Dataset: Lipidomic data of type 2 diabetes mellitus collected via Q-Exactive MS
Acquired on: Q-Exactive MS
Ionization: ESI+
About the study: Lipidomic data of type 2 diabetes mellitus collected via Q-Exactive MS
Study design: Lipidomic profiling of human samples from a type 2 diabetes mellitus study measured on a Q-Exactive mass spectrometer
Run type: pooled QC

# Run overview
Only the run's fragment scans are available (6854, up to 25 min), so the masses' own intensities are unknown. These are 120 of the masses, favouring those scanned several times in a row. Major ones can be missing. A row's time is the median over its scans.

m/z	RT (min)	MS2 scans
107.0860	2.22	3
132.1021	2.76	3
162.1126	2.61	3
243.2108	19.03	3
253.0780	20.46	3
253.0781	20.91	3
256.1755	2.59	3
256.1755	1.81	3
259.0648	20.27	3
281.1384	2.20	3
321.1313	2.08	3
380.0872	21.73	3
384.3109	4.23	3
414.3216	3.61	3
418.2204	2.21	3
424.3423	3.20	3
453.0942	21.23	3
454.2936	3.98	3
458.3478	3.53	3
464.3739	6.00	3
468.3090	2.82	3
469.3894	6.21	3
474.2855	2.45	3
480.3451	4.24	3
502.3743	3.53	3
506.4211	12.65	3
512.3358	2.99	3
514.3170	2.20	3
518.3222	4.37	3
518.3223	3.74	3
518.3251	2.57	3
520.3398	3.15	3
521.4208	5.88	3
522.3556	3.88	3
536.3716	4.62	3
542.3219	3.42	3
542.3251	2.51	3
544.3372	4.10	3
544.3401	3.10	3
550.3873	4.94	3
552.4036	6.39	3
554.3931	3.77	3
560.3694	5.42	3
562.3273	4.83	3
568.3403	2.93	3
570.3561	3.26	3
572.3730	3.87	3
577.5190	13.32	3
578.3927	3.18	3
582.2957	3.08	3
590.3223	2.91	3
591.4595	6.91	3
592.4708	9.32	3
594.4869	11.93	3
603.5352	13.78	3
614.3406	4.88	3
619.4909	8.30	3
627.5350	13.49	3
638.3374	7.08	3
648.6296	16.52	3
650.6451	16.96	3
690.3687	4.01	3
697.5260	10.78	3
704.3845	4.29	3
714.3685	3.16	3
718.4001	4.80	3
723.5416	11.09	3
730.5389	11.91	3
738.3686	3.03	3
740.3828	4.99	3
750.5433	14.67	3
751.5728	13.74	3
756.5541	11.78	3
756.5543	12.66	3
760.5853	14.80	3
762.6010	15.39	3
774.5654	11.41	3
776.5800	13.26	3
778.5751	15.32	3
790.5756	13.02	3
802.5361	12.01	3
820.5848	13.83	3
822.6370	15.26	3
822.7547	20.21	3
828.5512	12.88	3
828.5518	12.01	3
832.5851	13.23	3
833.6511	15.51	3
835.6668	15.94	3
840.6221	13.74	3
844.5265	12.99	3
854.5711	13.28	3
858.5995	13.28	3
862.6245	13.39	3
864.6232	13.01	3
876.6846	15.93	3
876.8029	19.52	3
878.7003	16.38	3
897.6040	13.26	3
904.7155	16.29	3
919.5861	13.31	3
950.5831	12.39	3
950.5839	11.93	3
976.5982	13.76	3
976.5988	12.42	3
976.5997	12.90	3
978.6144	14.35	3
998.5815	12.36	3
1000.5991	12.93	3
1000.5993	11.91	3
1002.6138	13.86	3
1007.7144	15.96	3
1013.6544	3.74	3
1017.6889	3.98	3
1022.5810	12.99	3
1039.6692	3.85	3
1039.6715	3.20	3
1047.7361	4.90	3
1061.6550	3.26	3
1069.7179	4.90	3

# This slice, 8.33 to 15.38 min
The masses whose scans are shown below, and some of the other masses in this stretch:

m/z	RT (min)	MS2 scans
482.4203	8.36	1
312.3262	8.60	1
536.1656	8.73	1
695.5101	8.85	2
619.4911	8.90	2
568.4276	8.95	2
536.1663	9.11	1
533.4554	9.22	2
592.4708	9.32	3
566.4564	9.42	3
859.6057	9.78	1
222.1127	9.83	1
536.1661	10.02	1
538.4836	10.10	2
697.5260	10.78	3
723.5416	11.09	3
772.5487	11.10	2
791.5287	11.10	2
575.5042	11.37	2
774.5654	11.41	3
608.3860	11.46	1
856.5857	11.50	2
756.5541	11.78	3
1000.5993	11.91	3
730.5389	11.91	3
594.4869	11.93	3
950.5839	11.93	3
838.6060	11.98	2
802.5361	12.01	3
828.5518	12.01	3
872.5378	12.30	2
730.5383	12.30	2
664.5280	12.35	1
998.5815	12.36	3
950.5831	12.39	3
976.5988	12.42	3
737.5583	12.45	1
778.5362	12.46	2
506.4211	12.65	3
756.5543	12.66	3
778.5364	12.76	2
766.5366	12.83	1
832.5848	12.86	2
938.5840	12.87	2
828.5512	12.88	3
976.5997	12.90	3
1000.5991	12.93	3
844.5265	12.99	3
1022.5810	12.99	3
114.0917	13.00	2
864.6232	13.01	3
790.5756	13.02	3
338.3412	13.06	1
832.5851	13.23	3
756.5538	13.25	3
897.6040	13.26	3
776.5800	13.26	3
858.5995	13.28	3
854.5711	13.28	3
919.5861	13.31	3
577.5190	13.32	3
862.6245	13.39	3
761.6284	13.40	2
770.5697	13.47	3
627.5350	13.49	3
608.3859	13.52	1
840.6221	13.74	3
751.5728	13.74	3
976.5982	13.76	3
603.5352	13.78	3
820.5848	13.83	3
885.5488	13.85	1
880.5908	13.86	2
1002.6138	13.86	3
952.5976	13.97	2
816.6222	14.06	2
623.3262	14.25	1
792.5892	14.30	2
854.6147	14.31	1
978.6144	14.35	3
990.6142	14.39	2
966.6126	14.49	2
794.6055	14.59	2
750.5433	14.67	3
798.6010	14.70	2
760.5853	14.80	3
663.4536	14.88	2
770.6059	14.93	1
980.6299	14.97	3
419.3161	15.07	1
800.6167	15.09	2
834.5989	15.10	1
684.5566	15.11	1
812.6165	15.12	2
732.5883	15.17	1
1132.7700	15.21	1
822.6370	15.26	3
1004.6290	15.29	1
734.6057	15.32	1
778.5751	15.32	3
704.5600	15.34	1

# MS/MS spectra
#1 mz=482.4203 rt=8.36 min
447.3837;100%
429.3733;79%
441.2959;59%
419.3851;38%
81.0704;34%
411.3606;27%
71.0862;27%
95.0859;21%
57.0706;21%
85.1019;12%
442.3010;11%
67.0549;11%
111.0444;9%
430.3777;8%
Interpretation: C29H56NO4+; most likely C29H52O4 as [M+NH4]+. No structure assigned.
Peak assignments: 447.3837 C29H51O3+ loss of H2O + NH3 | 429.3733 C29H49O2+ loss of 2 H2O + NH3 | 111.0444 C6H7O2+ | 95.0859 C7H11+ | 85.1019 C6H13+ | 81.0704 C6H9+ | 71.0862 C5H11+ | 67.0549 C5H7+ | 57.0706 C4H9+

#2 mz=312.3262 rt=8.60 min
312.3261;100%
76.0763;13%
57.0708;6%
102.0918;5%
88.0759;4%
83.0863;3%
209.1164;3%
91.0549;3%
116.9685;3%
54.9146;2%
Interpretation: The ion is C20H42NO+.
Chance of each structure for C20H41NO [M+H]+: 0.24 3-(heptadec-1-enylamino)propan-1-ol, CCCCCCCCCCCCCCCC=CNCCCO | 0.05 Icosanamide, CCCCCCCCCCCCCCCCCCCC(N)=O | 0.71 something else
Peak assignments: 312.3261 precursor | 102.0918 C5H12NO+ | 88.0759 C4H10NO+ | 83.0863 C6H11+ | 76.0763 C3H10NO+ | 57.0708 C4H9+

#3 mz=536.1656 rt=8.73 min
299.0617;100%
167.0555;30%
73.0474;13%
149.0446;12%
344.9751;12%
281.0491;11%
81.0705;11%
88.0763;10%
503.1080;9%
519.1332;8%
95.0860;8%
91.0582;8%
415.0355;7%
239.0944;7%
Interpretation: By mass alone: 95.0860 C7H11+, 88.0763 C4H10NO+, 81.0705 C6H9+.

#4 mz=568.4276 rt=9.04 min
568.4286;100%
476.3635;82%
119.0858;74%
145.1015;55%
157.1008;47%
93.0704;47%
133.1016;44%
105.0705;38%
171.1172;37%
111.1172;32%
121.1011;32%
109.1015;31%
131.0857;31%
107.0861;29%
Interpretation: By mass alone: 171.1172 C13H15+, 145.1015 C11H13+, 133.1016 C10H13+, 131.0857 C10H11+, 119.0858 C9H11+, 111.1172 C8H15+, 109.1015 C8H13+, 107.0861 C8H11+, 105.0705 C8H9+, 93.0704 C7H9+.

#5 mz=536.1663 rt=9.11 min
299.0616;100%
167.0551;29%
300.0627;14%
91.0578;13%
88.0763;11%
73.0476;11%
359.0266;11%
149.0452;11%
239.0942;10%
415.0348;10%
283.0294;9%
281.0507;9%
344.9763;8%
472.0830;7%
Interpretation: Reads as siloxane background ion.

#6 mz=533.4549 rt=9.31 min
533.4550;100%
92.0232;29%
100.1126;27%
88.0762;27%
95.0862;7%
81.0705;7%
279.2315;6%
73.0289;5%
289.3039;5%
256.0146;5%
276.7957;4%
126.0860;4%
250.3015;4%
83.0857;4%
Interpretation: The ion is C32H62NaO4+. This ion alone may not settle the call.

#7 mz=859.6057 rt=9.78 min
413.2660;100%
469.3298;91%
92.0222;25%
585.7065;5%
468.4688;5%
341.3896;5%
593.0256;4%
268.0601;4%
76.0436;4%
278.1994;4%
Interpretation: The ion is C52H84NaO8+. This ion alone may not settle the call.

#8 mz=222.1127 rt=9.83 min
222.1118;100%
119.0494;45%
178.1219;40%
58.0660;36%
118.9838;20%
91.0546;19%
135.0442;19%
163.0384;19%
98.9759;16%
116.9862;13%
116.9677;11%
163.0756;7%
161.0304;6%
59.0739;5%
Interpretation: Best ion formula, uncertain: C12H16NO3+. This spectrum alone may not be enough to confirm it.
Peak assignments: 222.1118 precursor | 163.0756 C10H11O2+ loss of C2H5NO | 135.0442 C8H7O2+ loss of C4H9NO | 119.0494 C8H7O+ | 91.0546 C7H7+ | 58.0660 C3H8N+

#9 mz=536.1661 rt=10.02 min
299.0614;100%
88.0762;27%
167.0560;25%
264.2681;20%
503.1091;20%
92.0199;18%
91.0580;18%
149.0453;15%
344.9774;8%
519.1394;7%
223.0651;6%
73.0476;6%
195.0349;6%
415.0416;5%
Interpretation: Reads as siloxane background ion.

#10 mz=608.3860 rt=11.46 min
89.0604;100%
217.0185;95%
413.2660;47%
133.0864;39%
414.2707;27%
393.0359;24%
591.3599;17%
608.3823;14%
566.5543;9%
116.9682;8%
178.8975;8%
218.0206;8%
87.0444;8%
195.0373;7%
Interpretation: The ion is C26H58NO14+.
Peak assignments: 608.3823 precursor | 591.3599 C26H55O14+ loss of NH3 | 414.2707 C18H40NO9+ | 133.0864 C6H13O3+ | 89.0604 C4H9O2+ | 87.0444 C4H7O2+

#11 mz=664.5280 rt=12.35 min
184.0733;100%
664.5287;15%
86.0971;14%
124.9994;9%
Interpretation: [M+H]+ of PC O-28:0, C36H74NO7P (rule-based lipid annotation).
Peak assignments: 664.5287 precursor | 184.0733 C5H15NO4P+ | 124.9994 C2H6O4P+ | 86.0971 C5H12N+

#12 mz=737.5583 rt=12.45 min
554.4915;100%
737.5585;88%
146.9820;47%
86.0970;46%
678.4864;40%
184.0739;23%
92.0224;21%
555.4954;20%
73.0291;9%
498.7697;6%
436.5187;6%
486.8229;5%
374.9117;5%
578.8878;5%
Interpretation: C40H79N2NaO6P+; most likely C40H79N2O6P as [M+Na]+. No structure assigned.
Peak assignments: 737.5585 precursor | 678.4864 C37H70NNaO6P+ loss of C3H9N | 554.4915 C35H65NNaO2+ | 146.9820 C2H5NaO4P+ | 86.0970 C5H12N+ | 73.0291 C3H5O2+

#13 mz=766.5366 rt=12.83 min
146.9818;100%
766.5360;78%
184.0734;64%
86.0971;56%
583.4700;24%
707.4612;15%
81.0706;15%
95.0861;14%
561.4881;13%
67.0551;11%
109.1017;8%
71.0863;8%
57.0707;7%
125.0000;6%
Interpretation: C41H78NNaO8P+; most likely C41H78NO8P as [M+Na]+. No structure assigned.
Peak assignments: 766.5360 precursor | 561.4881 C34H66NaO4+ | 146.9818 C2H5NaO4P+ | 109.1017 C8H13+ | 95.0861 C7H11+ | 86.0971 C5H12N+ | 81.0706 C6H9+ | 71.0863 C5H11+ | 67.0551 C5H7+ | 57.0707 C4H9+

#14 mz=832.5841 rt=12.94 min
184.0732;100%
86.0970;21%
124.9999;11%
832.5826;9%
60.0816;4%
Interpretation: [M+H]+ of PC 40:7, C48H82NO8P.
Peak assignments: 832.5826 precursor | 184.0732 C5H15NO4P+ | 124.9999 C2H6O4P+ | 86.0970 C5H12N+

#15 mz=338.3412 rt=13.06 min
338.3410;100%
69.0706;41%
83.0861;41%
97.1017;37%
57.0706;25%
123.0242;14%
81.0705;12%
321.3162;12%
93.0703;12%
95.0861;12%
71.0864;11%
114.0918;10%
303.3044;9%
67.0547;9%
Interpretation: [M+H]+ of FA 22:1 amide, C22H43NO.
Peak assignments: 338.3410 precursor | 321.3162 C22H41O+ loss of NH3 | 114.0918 C6H12NO+ | 97.1017 C7H13+ | 95.0861 C7H11+ | 93.0703 C7H9+ | 83.0861 C6H11+ | 81.0705 C6H9+ | 71.0864 C5H11+ | 69.0706 C5H9+ | 67.0547 C5H7+ | 57.0706 C4H9+

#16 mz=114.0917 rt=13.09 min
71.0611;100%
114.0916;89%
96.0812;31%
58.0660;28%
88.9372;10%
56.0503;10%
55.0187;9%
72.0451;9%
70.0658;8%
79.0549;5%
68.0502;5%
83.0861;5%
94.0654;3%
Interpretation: C6H12NO+; most likely C6H11NO as [M+H]+. No structure assigned.

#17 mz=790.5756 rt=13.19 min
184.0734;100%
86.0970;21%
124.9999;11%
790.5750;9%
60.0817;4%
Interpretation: [M+H]+ of PC O-38:7, C46H80NO7P.
Peak assignments: 790.5750 precursor | 184.0734 C5H15NO4P+ | 124.9999 C2H6O4P+ | 86.0970 C5H12N+

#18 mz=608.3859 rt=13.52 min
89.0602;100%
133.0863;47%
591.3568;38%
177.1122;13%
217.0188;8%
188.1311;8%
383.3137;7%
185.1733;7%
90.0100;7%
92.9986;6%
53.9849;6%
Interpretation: [M+NH4]+ of C26H54O14; probably HO-PEG13-OH, OCCOCCOCCOCCOCCOCCOCCOCCOCCOCCOCCOCCOCCO or a near isomer.
Chance of each structure for C26H54O14 [M+NH4]+: 0.37 HO-PEG13-OH, OCCOCCOCCOCCOCCOCCOCCOCCOCCOCCOCCOCCOCCO | 0.63 something else
Peak assignments: 177.1122 C8H17O4+ | 133.0863 C6H13O3+ | 89.0602 C4H9O2+

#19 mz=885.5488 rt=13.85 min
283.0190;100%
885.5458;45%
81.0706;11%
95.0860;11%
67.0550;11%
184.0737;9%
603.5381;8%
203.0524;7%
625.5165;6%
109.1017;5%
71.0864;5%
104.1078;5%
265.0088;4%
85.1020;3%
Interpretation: C45H83NaO13P+; most likely C45H83O13P as [M+Na]+. No structure assigned.
Peak assignments: 885.5458 precursor | 603.5381 C39H71O4+ | 283.0190 C6H13NaO9P+ | 265.0088 C6H11NaO8P+ | 203.0524 C6H12NaO6+ | 109.1017 C8H13+ | 95.0860 C7H11+ | 81.0706 C6H9+ | 71.0864 C5H11+ | 67.0550 C5H7+

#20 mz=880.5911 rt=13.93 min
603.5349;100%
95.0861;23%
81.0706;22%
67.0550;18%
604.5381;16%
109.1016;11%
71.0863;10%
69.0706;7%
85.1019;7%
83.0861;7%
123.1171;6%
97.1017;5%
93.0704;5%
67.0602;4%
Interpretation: Appears at about the same time as scan 19, and together they fit one molecule, C45H83O13P, as [M+Na]+ there and [M+NH4]+ here. PI 36:2, C45H83O13P, [M+NH4]+; phosphatidylinositol by its class-specific fragments.
Peak assignments: 123.1171 C9H15+ | 109.1016 C8H13+ | 97.1017 C7H13+ | 95.0861 C7H11+ | 93.0704 C7H9+ | 85.1019 C6H13+ | 83.0861 C6H11+ | 81.0706 C6H9+ | 71.0863 C5H11+ | 69.0706 C5H9+ | 67.0550 C5H7+

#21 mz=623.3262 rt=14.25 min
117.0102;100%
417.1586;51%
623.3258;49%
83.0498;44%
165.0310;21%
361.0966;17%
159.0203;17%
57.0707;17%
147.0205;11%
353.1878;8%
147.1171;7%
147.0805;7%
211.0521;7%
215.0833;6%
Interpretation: The ion is C33H53O7P2+. This ion alone may not settle the call.
Peak assignments: 623.3258 precursor | 215.0833 C10H16O3P+ | 211.0521 C10H12O3P+ | 165.0310 C5H10O4P+ | 159.0203 C6H8O3P+ | 147.1171 C11H15+ | 147.0805 C10H11O+ | 147.0205 C5H8O3P+ | 83.0498 C5H7O+ | 57.0707 C4H9+

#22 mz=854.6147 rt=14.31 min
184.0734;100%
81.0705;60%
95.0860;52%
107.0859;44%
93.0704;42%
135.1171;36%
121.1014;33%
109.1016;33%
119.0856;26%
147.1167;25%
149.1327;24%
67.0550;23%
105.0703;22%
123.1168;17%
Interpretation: By mass alone: 149.1327 C11H17+, 135.1171 C10H15+, 123.1168 C9H15+, 121.1014 C9H13+, 119.0856 C9H11+, 109.1016 C8H13+, 107.0859 C8H11+, 105.0703 C8H9+, 95.0860 C7H11+, 93.0704 C7H9+, 81.0705 C6H9+.

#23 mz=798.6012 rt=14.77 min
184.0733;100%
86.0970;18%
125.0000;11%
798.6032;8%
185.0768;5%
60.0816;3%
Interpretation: Best ion formula, uncertain: C45H85NO8P+.
Peak assignments: 798.6032 precursor | 184.0733 C5H15NO4P+ | 125.0000 C2H6O4P+ | 86.0970 C5H12N+

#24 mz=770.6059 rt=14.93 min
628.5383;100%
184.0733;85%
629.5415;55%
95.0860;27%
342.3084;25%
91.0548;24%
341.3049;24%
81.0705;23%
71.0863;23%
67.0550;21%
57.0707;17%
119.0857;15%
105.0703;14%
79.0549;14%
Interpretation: [M+H]+ of PC O-36:3, C44H84NO7P (rule-based lipid annotation).
Peak assignments: 629.5415 C40H71NO4+• | 184.0733 C5H15NO4P+ | 119.0857 C9H11+ | 105.0703 C8H9+ | 95.0860 C7H11+ | 91.0548 C7H7+ | 81.0705 C6H9+ | 79.0549 C6H7+ | 71.0863 C5H11+ | 67.0550 C5H7+ | 57.0707 C4H9+

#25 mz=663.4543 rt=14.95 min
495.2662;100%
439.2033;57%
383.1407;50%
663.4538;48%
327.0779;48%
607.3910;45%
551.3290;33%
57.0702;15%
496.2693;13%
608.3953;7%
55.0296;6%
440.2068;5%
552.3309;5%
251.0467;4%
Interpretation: C42H63O4P, seen as [M+H]+. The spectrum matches Tris(2,4-di-tert-butylphenyl)phosphate, CC(C)(C)c1ccc(OP(=O)(Oc2ccc(C(C)(C)C)cc2C(C)(C)C)Oc2ccc(C(C)(C)C)cc2C(C)(C)C)c(C(C)(C)C)c1 (MSI level 2).
Peak assignments: 663.4538 precursor | 551.3290 C34H48O4P+ | 495.2662 C30H40O4P+

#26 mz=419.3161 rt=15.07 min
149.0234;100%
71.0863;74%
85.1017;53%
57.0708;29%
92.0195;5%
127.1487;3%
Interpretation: C26H43O4+; most likely C26H42O4 as [M+H]+. No structure assigned.
Peak assignments: 149.0234 C8H5O3+ | 85.1017 C6H13+ | 71.0863 C5H11+ | 57.0708 C4H9+

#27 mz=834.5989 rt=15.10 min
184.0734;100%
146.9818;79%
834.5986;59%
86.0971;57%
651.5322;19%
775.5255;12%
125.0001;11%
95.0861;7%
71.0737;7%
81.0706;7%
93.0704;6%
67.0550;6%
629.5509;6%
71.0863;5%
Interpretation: The ion is C46H86NNaO8P+.
Peak assignments: 834.5986 precursor | 775.5255 C43H77NaO8P+ loss of C3H9N | 146.9818 C2H5NaO4P+ | 95.0861 C7H11+ | 93.0704 C7H9+ | 86.0971 C5H12N+ | 81.0706 C6H9+ | 71.0863 C5H11+ | 67.0550 C5H7+

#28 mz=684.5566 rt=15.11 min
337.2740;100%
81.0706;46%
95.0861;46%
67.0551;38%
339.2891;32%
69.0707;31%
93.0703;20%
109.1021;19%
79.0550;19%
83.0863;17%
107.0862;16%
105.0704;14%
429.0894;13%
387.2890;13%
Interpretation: C43H74NO5+; most likely C43H70O5 as [M+NH4]+. No structure assigned.
Peak assignments: 337.2740 C21H37O3+ | 109.1021 C8H13+ | 107.0862 C8H11+ | 105.0704 C8H9+ | 95.0861 C7H11+ | 93.0703 C7H9+ | 83.0863 C6H11+ | 81.0706 C6H9+ | 79.0550 C6H7+ | 69.0707 C5H9+ | 67.0551 C5H7+

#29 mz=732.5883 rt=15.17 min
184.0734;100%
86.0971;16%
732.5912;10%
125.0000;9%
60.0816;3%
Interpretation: ether phosphatidylcholine; PC O-33:1; C41H82NO7P; [M+H]+.
Peak assignments: 732.5912 precursor | 184.0734 C5H15NO4P+ | 125.0000 C2H6O4P+ | 86.0971 C5H12N+

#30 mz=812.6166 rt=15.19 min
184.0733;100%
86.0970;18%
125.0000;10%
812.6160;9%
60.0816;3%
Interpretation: [M+H]+ of PC 38:3, C46H86NO8P (rule-based lipid annotation).
Peak assignments: 812.6160 precursor | 184.0733 C5H15NO4P+ | 125.0000 C2H6O4P+ | 86.0970 C5H12N+

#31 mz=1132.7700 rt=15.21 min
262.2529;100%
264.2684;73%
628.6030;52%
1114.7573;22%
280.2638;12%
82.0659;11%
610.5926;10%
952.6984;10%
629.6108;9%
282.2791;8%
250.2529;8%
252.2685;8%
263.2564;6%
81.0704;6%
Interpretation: C60H110NO18+; most likely C60H109NO18 as [M+H]+. No structure assigned.
Chance of each structure for C60H109NO18 [M+H]+: 0.13 CCCCCCCCC=CCCCCCCCCCCCCCC(=O)NC(COC1OC(CO)C(OC2OC(CO)C(OC3OC(CO)C(O)C(O)C3O)C(O)C2O)C(O)C1O)C(O)C=CCCC=CCCCCCCCCC (in silico) | 0.87 something else
Peak assignments: 952.6984 C50H98NO15+ | 629.6108 C39H81O5+ | 280.2638 C18H34NO+ | 262.2529 C18H32N+ | 252.2685 C17H34N+ | 250.2529 C17H32N+ | 82.0659 C5H8N+ | 81.0704 C6H9+

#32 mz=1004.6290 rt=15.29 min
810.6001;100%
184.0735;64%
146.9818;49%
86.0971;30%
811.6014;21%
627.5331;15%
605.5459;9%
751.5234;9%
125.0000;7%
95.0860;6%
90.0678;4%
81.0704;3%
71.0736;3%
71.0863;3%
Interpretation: By mass alone: 95.0860 C7H11+, 86.0971 C5H12N+.

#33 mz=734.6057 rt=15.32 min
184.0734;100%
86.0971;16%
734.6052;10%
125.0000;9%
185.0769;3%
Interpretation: Lipid: PC O-33:0 (C41H84NO7P, [M+H]+).
Peak assignments: 734.6052 precursor | 184.0734 C5H15NO4P+ | 125.0000 C2H6O4P+ | 86.0971 C5H12N+

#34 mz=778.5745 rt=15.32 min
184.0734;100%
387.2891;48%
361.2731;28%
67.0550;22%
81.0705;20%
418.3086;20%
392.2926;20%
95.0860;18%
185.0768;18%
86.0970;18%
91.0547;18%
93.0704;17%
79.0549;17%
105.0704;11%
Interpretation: The ion is C45H81NO7P+.
Peak assignments: 418.3086 C22H45NO4P+ | 392.2926 C24H40O4+• | 184.0734 C5H15NO4P+ | 105.0704 C8H9+ | 95.0860 C7H11+ | 93.0704 C7H9+ | 91.0547 C7H7+ | 86.0970 C5H12N+ | 81.0705 C6H9+ | 79.0549 C6H7+ | 67.0550 C5H7+

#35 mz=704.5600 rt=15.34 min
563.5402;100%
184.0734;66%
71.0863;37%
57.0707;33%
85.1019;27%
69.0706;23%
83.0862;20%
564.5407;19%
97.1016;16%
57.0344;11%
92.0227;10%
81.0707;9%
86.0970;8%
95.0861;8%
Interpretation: The ion is C39H79NO7P+.
Peak assignments: 563.5402 C37H71O3+ | 184.0734 C5H15NO4P+ | 97.1016 C7H13+ | 95.0861 C7H11+ | 86.0970 C5H12N+ | 85.1019 C6H13+ | 83.0862 C6H11+ | 81.0707 C6H9+ | 71.0863 C5H11+ | 69.0706 C5H9+ | 57.0707 C4H9+ | 57.0344 C3H5O+

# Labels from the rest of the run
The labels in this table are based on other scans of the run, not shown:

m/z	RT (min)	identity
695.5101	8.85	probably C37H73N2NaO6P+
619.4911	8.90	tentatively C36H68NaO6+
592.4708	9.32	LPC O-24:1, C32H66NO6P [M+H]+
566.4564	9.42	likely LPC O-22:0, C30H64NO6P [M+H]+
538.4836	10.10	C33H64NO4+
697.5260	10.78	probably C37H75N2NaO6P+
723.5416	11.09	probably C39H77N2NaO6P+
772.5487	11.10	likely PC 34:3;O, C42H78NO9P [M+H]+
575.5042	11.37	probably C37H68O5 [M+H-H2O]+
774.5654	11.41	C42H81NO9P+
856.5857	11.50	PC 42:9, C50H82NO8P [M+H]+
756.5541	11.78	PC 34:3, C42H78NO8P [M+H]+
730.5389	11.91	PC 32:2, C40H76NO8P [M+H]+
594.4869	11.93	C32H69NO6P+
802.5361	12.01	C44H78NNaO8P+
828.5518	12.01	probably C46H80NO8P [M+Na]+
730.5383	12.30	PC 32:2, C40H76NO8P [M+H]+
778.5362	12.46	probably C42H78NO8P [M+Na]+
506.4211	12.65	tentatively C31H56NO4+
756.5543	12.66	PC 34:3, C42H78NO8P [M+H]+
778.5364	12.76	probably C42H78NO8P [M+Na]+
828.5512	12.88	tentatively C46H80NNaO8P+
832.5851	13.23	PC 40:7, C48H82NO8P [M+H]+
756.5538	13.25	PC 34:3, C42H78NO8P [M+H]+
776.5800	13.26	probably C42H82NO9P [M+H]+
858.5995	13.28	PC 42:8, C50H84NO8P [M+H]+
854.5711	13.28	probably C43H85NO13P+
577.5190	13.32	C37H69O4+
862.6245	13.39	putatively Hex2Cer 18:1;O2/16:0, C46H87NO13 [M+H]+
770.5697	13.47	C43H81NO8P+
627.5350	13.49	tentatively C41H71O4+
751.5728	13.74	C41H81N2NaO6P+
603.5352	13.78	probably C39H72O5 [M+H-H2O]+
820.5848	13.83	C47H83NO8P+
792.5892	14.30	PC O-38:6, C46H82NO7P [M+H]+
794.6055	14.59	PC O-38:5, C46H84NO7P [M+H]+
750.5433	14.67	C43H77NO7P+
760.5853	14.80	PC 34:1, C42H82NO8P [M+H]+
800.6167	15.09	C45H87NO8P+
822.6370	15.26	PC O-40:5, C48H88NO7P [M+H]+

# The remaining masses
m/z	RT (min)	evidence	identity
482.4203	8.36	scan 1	probably C29H52O4 [M+NH4]+
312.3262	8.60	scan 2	C20H42NO+
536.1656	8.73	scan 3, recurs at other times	no label (perhaps background, or a peak's tail)
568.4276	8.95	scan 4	no label
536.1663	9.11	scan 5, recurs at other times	probably a siloxane background ion (perhaps background, or a peak's tail)
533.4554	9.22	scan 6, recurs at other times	probably C32H62NaO4+ (perhaps background, or a peak's tail)
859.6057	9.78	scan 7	probably C52H84NaO8+
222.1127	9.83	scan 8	tentatively C12H16NO3+
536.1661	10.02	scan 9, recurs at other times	probably a siloxane background ion (perhaps background, or a peak's tail)
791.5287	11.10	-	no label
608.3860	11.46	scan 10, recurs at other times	C26H58NO14+ (perhaps background, or a peak's tail)
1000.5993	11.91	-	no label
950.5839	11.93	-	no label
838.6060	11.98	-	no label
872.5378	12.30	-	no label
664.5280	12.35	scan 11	PC O-28:0, C36H74NO7P [M+H]+
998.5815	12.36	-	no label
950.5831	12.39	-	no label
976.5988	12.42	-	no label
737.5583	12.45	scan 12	probably C40H79N2O6P [M+Na]+
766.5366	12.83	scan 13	probably C41H78NO8P [M+Na]+
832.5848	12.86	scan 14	PC 40:7, C48H82NO8P [M+H]+
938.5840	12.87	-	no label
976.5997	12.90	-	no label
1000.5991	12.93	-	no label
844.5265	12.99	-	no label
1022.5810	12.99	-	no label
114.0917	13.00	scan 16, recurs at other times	probably C6H11NO [M+H]+ (perhaps background, or a peak's tail)
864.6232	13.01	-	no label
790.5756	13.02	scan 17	PC O-38:7, C46H80NO7P [M+H]+
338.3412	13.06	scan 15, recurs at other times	FA 22:1 amide, C22H43NO [M+H]+, usually a lab contaminant (perhaps background, or a peak's tail)
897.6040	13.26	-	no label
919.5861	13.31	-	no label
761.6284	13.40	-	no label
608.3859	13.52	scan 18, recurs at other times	likely HO-PEG13-OH or an isomer, C26H54O14 [M+NH4]+, usually a lab contaminant (perhaps background, or a peak's tail)
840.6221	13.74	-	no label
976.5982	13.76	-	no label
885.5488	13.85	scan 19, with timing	probably [M+Na]+ of the molecule that gives 880.5908 (PI 36:2)
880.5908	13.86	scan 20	PI 36:2, C45H83O13P [M+NH4]+
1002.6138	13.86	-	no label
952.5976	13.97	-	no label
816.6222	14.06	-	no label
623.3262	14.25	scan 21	probably C33H53O7P2+
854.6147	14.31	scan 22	no label
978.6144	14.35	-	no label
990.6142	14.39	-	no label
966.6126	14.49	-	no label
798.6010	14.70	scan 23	tentatively C45H85NO8P+
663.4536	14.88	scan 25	putatively Tris(2,4-di-tert-butylphenyl)phosphate, C42H63O4P [M+H]+, usually a lab contaminant
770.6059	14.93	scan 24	PC O-36:3, C44H84NO7P [M+H]+
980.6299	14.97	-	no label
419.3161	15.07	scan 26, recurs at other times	probably C26H42O4 [M+H]+ (perhaps background, or a peak's tail)
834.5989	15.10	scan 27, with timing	probably [M+Na]+ of the molecule that gives 812.6165 (PC 38:3)
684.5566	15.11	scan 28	probably C43H70O5 [M+NH4]+
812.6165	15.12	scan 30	PC 38:3, C46H86NO8P [M+H]+
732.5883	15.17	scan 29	PC O-33:1, C41H82NO7P [M+H]+
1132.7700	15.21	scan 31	probably C60H109NO18 [M+H]+
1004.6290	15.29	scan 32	no label
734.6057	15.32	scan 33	PC O-33:0, C41H84NO7P [M+H]+
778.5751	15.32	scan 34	C45H81NO7P+
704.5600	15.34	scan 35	C39H79NO7P+

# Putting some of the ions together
- At 13.86 min, 2 masses probably come from one molecule, PI 36:2 (C45H83O13P): 880.5908 [M+NH4]+ and 885.5488 [M+Na]+.
- At 15.12 min, 2 masses probably come from one molecule, PC 38:3 (C46H86NO8P): 812.6165 [M+H]+ and 834.5989 [M+Na]+.